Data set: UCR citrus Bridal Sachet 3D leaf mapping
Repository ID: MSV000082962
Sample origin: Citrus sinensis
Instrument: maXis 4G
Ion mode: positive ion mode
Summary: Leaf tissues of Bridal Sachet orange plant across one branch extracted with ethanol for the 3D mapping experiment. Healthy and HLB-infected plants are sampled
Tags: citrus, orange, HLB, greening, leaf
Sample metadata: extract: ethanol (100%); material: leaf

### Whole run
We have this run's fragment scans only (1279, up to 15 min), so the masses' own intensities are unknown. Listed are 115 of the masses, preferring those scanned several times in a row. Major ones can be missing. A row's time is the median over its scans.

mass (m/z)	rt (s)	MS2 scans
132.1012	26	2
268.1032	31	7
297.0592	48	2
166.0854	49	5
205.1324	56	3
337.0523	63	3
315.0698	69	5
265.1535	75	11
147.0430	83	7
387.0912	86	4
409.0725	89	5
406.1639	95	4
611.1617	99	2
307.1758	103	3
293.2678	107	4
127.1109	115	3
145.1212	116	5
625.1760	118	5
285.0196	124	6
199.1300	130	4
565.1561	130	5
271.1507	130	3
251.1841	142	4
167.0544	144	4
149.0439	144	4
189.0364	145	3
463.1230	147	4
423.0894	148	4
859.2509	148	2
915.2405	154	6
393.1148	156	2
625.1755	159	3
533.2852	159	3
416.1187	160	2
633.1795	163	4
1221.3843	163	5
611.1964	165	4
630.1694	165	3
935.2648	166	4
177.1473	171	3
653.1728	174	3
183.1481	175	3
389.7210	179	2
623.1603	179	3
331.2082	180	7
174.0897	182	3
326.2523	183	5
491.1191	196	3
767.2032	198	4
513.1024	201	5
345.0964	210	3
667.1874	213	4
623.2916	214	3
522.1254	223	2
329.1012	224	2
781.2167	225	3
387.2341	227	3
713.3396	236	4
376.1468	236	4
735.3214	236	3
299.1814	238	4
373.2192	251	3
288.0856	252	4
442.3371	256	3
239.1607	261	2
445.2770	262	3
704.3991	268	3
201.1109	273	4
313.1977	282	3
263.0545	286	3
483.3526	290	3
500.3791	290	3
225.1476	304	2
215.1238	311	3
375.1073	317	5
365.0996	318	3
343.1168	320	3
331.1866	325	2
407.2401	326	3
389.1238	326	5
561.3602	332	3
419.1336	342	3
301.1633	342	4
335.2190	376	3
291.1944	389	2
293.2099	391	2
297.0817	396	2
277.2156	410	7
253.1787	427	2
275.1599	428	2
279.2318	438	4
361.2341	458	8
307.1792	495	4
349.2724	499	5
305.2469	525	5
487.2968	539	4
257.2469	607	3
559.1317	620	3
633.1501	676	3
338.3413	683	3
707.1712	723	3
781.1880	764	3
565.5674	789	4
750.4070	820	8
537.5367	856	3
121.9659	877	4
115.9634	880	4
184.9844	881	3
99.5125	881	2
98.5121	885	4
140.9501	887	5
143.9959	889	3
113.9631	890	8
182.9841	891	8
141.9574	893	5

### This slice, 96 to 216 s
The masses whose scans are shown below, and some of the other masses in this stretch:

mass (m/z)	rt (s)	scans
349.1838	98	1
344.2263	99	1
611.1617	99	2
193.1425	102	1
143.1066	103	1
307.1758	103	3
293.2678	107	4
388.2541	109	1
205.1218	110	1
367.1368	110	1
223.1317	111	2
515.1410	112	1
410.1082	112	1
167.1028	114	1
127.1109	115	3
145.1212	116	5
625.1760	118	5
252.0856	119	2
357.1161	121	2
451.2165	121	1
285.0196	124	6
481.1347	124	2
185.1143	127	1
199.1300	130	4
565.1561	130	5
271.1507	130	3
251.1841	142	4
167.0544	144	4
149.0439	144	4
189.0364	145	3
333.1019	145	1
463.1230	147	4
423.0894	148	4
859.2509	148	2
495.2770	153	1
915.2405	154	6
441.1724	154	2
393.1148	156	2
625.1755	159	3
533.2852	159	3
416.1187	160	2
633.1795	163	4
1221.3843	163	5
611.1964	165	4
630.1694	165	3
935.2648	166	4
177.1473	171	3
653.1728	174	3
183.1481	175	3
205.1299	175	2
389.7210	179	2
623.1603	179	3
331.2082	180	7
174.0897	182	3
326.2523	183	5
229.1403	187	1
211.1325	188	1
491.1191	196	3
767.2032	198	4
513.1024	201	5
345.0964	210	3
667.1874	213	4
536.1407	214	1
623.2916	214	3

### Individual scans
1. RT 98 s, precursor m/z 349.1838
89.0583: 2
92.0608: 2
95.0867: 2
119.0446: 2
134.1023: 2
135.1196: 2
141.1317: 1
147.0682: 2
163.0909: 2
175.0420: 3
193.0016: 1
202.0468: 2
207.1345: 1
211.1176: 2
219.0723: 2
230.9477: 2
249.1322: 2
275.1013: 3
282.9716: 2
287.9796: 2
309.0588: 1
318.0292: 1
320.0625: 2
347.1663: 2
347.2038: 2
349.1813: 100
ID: Ion formula probably C14H30NaO8+. This ion alone may not settle the call.

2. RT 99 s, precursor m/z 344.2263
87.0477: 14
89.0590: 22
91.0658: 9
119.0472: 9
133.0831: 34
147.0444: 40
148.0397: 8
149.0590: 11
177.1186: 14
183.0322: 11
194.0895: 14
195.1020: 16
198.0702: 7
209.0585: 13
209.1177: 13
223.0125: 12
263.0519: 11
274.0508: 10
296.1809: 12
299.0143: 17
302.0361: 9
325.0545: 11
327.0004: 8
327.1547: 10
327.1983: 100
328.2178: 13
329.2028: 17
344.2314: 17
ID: Ion formula C14H34NO8+; adduct and structure open. A better scan would help confirm this.

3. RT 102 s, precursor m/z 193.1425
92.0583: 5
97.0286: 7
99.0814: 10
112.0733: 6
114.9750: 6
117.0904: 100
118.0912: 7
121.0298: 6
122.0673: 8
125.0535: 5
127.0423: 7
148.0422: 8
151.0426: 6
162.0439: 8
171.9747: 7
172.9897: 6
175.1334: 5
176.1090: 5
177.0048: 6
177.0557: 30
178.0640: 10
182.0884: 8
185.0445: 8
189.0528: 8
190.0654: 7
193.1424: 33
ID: Likely formula C9H20O4 ([M+H]+, ion C9H21O4+). Likely class: Organooxygen compounds. A better scan would help confirm this.
Assigned peaks:
  99.0814: C6H11O+
  117.0904: C6H13O2+ (loss of C3H8O2)
  175.1334: C9H19O3+ (loss of H2O)
  193.1424: precursor

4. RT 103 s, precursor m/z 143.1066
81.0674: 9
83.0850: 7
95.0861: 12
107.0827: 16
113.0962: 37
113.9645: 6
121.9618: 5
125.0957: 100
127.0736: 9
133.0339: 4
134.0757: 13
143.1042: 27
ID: Likely formula C8H14O2 ([M+H]+, ion C8H15O2+). A better scan would help confirm this.
Assigned peaks:
  83.0850: C6H11+ (loss of C2H4O2)
  95.0861: C7H11+ (loss of CH4O2)
  113.0962: C7H13O+ (loss of CH2O)
  125.0957: C8H13O+ (loss of H2O)
  127.0736: C7H11O2+ (loss of CH4)
Candidates for C8H14O2 [M+H]+, with the chance of each:
  CCCC1CCCC(=O)O1, p=12%
  (4-methyl-7-oxabicyclo[2.2.1]heptan-1-yl)methanol, CC12CCC(CO)(CC1)O2, p=5%
  2-oxabicyclo[3.3.1]nonan-5-ol, OC12CCCC(C1)OCC2, p=4%
  other, p=79%

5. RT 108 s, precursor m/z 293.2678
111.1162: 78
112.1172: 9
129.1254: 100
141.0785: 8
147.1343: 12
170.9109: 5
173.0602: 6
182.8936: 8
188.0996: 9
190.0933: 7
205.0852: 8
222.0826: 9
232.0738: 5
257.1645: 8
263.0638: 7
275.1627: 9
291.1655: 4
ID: Ion formula C16H37O4+; adduct and structure open. A better scan would help confirm this.
Assigned peaks:
  111.1162: C8H15+
  129.1254: C8H17O+

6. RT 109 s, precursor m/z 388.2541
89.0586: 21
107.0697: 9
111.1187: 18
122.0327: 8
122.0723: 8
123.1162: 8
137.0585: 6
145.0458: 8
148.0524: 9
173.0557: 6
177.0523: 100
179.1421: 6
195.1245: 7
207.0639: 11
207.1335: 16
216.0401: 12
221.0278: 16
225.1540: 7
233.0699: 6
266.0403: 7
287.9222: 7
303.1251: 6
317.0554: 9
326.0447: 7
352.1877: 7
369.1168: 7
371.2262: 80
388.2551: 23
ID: [M+NH4]+ of C16H34O9, probably Octaethylene glycol, OCCOCCOCCOCCOCCOCCOCCOCCO. A better scan would help confirm this.
Assigned peaks:
  89.0586: C4H9O2+
  107.0697: C4H11O3+
  123.1162: C9H15+
  137.0585: C8H9O2+
  177.0523: C10H9O3+
  179.1421: C12H19O+
  371.2262: C16H35O9+ (loss of NH3)
  388.2551: precursor
Candidates for C16H34O9 [M+NH4]+, with the chance of each:
  Octaethylene glycol, OCCOCCOCCOCCOCCOCCOCCOCCO, p=85%
  other, p=15%

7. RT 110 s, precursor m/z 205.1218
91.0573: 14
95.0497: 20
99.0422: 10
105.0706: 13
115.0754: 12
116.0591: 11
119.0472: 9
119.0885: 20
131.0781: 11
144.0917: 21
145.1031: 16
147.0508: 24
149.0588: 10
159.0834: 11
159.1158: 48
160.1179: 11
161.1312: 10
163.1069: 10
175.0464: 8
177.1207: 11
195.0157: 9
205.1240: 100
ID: Mass differences fit CO2 to 161.1312, CH2O2 to 159.1158, C4H8 to 149.0588.

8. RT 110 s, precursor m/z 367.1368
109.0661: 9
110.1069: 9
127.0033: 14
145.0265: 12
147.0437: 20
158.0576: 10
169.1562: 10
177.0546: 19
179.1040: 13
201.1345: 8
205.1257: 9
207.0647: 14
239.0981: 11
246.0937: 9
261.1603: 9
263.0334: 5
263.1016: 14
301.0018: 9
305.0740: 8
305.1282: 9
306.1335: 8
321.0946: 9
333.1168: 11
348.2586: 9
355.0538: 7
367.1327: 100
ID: Ion formula probably C16H24NaO8+. A better scan would help confirm this.

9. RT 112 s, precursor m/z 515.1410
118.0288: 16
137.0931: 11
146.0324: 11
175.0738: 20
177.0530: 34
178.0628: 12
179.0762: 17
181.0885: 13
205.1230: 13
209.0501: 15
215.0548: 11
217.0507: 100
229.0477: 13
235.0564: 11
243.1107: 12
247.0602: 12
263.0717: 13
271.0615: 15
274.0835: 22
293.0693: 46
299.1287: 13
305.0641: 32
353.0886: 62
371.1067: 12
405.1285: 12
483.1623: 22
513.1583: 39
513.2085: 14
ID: Ion formula C22H27O14+; adduct and structure open. A better scan would help confirm this.
Assigned peaks:
  175.0738: C11H11O2+
  177.0530: C10H9O3+
  205.1230: C13H17O2+
  215.0548: C9H11O6+
  217.0507: C12H9O4+
  229.0477: C13H9O4+
  247.0602: C13H11O5+
  263.0717: C17H11O3+
  271.0615: C15H11O5+
  293.0693: C7H17O12+
  299.1287: C18H19O4+
  305.0641: C15H13O7+

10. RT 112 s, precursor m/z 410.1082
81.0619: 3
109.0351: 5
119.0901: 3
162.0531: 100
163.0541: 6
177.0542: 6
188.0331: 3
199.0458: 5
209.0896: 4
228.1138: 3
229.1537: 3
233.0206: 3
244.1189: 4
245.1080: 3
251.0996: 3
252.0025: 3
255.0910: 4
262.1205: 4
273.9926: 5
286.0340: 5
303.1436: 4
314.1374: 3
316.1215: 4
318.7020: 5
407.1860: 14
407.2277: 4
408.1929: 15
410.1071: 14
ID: Likely formula C18H19NO10 ([M+H]+, ion C18H20NO10+). A better scan would help confirm this.
Assigned peaks:
  162.0531: C9H8NO2+
  177.0542: C10H9O3+
  199.0458: C5H11O8+
  410.1071: precursor

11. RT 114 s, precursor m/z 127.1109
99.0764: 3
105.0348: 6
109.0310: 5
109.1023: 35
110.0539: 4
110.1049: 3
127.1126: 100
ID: Ion formula C8H15O+; adduct and structure open. A better scan would help confirm this.
Assigned peaks:
  109.1023: C8H13+ (loss of H2O)
  127.1126: precursor

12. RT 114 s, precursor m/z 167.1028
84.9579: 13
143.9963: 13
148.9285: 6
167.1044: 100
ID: Ion formula probably C6H11N6+. A better scan would help confirm this.

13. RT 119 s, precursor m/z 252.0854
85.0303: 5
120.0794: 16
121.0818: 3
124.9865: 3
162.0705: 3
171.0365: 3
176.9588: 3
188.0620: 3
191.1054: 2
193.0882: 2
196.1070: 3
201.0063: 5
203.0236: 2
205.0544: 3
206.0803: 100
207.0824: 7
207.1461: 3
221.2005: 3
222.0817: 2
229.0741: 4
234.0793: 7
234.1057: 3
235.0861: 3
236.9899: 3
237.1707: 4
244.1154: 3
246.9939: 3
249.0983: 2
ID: Ion formula probably C12H14NO5+.
Assigned peaks:
  120.0794: C8H10N+
  206.0803: C11H12NO3+ (loss of CH2O2)

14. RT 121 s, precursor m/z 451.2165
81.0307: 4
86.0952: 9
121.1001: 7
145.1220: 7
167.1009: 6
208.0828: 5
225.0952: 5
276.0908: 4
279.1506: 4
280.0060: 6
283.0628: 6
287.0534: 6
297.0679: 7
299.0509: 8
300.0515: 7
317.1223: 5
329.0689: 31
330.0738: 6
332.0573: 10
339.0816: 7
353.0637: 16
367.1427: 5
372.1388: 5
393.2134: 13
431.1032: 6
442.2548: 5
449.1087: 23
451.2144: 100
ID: Unassigned.

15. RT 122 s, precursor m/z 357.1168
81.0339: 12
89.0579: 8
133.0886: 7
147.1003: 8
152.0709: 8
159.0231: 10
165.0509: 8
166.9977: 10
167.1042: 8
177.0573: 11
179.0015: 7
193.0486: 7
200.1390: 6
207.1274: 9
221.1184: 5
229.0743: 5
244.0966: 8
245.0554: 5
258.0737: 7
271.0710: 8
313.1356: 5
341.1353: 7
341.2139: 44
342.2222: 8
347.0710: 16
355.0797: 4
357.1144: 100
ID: Ion formula C14H22NaO9+; adduct and structure open. This ion alone may not settle the call.

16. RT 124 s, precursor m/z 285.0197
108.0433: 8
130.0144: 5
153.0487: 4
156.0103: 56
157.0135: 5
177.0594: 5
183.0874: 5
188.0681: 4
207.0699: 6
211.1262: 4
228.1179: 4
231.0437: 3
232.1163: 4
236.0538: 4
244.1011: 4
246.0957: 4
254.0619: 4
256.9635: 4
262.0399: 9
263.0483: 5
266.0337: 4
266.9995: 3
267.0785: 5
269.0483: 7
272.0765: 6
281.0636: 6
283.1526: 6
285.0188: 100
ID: [M+H]+ of C10H9ClN4O2S; best candidate, uncertain: Sulfaclozine, Nc1ccc(S(=O)(=O)Nc2cncc(Cl)n2)cc1. Likely class: Benzene and substituted derivatives.
Assigned peaks:
  108.0433: C6H6NO+
  153.0487: C7H9N2S+
  156.0103: C6H6NO2S+
  285.0188: precursor
Candidates for C10H9ClN4O2S [M+H]+, with the chance of each:
  Sulfaclozine, Nc1ccc(S(=O)(=O)Nc2cncc(Cl)n2)cc1, p=58%
  Sulfachloropyridazine, Nc1ccc(S(=O)(=O)Nc2ccc(Cl)nn2)cc1, p=33%
  other, p=9%

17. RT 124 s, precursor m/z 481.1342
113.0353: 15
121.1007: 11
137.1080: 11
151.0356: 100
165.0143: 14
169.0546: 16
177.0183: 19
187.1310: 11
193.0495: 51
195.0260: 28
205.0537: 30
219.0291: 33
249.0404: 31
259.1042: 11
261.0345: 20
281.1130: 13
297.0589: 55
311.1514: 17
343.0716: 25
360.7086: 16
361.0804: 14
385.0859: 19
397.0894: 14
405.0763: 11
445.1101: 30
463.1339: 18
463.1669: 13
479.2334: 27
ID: Ion formula probably C22H25O12+. This ion alone may not settle the call.

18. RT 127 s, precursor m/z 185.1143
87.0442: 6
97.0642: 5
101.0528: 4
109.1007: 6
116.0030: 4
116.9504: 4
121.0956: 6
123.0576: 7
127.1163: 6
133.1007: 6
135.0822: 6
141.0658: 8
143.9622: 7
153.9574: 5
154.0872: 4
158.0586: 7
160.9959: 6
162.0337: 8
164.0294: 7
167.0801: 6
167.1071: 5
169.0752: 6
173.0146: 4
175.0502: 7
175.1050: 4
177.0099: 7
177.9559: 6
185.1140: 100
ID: Ion formula probably C6H13N6O+. This ion alone may not settle the call.

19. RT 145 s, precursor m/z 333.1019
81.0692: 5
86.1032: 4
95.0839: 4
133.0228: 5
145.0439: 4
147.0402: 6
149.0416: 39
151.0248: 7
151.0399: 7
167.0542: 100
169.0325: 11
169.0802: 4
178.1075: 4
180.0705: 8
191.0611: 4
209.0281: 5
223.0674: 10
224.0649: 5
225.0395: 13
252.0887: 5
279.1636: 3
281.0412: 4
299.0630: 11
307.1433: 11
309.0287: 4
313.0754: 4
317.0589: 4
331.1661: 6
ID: Likely siloxane background ion. A better scan would help confirm this.

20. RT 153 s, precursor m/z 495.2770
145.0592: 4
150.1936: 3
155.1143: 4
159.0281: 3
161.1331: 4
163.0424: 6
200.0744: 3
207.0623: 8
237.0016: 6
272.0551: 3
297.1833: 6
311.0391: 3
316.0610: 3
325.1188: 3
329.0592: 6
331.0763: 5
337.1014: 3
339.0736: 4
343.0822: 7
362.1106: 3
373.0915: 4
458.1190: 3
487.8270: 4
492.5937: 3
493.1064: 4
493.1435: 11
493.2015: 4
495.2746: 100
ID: Ion formula probably C21H44NaO11+. This ion alone may not settle the call.

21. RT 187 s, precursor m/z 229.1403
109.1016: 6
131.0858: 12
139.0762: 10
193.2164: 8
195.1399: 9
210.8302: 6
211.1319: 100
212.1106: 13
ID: Unknown.

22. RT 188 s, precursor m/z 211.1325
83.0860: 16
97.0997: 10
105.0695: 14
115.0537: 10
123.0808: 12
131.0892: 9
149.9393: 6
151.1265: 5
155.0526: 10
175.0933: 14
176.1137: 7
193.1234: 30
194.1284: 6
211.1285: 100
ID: Not annotated.

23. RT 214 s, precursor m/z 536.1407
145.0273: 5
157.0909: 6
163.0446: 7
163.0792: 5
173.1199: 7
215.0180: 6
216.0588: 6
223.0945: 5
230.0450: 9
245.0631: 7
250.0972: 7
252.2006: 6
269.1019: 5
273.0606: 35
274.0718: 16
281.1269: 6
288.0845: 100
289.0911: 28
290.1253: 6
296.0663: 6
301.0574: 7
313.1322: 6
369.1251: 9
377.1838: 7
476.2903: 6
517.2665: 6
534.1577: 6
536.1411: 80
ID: Ion formula probably C24H26NO13+. A better scan would help confirm this.
Assigned peaks:
  145.0273: C9H5O2+
  215.0180: C8H7O7+
  223.0945: C12H15O4+
  230.0450: C12H8NO4+
  245.0631: C10H13O7+
  269.1019: C13H17O6+
  273.0606: C11H13O8+
  274.0718: C14H12NO5+
  288.0845: C15H14NO5+
  289.0911: C12H17O8+
  536.1411: precursor

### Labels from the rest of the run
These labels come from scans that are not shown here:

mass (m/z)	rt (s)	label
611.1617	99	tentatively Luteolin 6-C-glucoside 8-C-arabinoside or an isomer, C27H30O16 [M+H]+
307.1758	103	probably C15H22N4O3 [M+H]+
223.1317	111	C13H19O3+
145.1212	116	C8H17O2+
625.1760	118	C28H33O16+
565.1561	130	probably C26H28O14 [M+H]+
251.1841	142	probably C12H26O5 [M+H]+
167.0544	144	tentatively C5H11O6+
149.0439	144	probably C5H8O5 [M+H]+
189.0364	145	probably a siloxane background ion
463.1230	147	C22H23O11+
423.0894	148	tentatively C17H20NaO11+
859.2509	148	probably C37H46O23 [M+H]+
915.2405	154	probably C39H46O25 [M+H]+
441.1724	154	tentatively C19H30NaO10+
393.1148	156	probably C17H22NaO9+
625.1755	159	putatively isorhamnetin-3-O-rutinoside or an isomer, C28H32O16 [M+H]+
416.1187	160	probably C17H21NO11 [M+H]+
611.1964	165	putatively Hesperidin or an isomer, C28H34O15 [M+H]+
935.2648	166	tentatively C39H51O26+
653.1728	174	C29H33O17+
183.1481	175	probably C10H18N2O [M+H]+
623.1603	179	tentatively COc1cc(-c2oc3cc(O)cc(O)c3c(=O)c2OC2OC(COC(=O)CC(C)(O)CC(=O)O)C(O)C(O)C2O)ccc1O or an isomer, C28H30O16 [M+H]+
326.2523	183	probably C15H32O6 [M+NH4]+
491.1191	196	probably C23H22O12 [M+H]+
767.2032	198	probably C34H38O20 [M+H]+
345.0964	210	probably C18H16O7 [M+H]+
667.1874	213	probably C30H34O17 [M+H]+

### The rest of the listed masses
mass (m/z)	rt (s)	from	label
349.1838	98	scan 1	tentatively C14H30NaO8+
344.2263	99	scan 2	probably C14H34NO8+
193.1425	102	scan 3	probably C9H20O4 [M+H]+
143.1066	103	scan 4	probably C8H14O2 [M+H]+
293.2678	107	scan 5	probably C16H37O4+
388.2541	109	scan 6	likely Octaethylene glycol, C16H34O9 [M+NH4]+, usually a lab contaminant
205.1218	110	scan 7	no label
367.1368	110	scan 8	tentatively C16H24NaO8+
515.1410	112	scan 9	probably C22H27O14+
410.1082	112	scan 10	probably C18H19NO10 [M+H]+
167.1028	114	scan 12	tentatively C6H11N6+
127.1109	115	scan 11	probably C8H15O+
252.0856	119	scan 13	tentatively C12H14NO5+
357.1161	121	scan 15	probably C14H22NaO9+
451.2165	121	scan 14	no label
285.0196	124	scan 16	tentatively Sulfaclozine, C10H9ClN4O2S [M+H]+, often an added standard
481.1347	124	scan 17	tentatively C22H25O12+
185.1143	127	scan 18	tentatively C6H13N6O+
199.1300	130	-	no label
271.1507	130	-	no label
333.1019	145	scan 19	probably a siloxane background ion
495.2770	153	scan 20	tentatively C21H44NaO11+
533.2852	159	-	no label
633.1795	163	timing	probably [M+Na]+ of the molecule that gives 611.1964 (putatively Hesperidin or an isomer)
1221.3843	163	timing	probably [2M+H]+ of the molecule that gives 611.1964 (putatively Hesperidin or an isomer)
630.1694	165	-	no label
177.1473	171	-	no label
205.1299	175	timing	probably [M+Na]+ of the molecule that gives 183.1481 (C10H18N2O)
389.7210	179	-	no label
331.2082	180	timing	probably [M+Na]+ of the molecule that gives 326.2523 (C15H32O6)
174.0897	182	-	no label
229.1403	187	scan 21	no label
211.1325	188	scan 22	no label
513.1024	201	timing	probably [M+Na]+ of the molecule that gives 491.1191 (C23H22O12)
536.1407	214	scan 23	tentatively C24H26NO13+
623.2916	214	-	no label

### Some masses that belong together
- At 165 s, 3 masses probably come from one molecule, putatively Hesperidin or an isomer (C28H34O15): 611.1964 [M+H]+, 633.1795 [M+Na]+ and 1221.3843 [2M+H]+.
- At 175 s, 2 masses probably come from one molecule, C10H18N2O: 183.1481 [M+H]+ and 205.1299 [M+Na]+.
- At 183 s, 2 masses probably come from one molecule, C15H32O6: 326.2523 [M+NH4]+ and 331.2082 [M+Na]+.
- At 196 s, 2 masses probably come from one molecule, C23H22O12: 491.1191 [M+H]+ and 513.1024 [M+Na]+.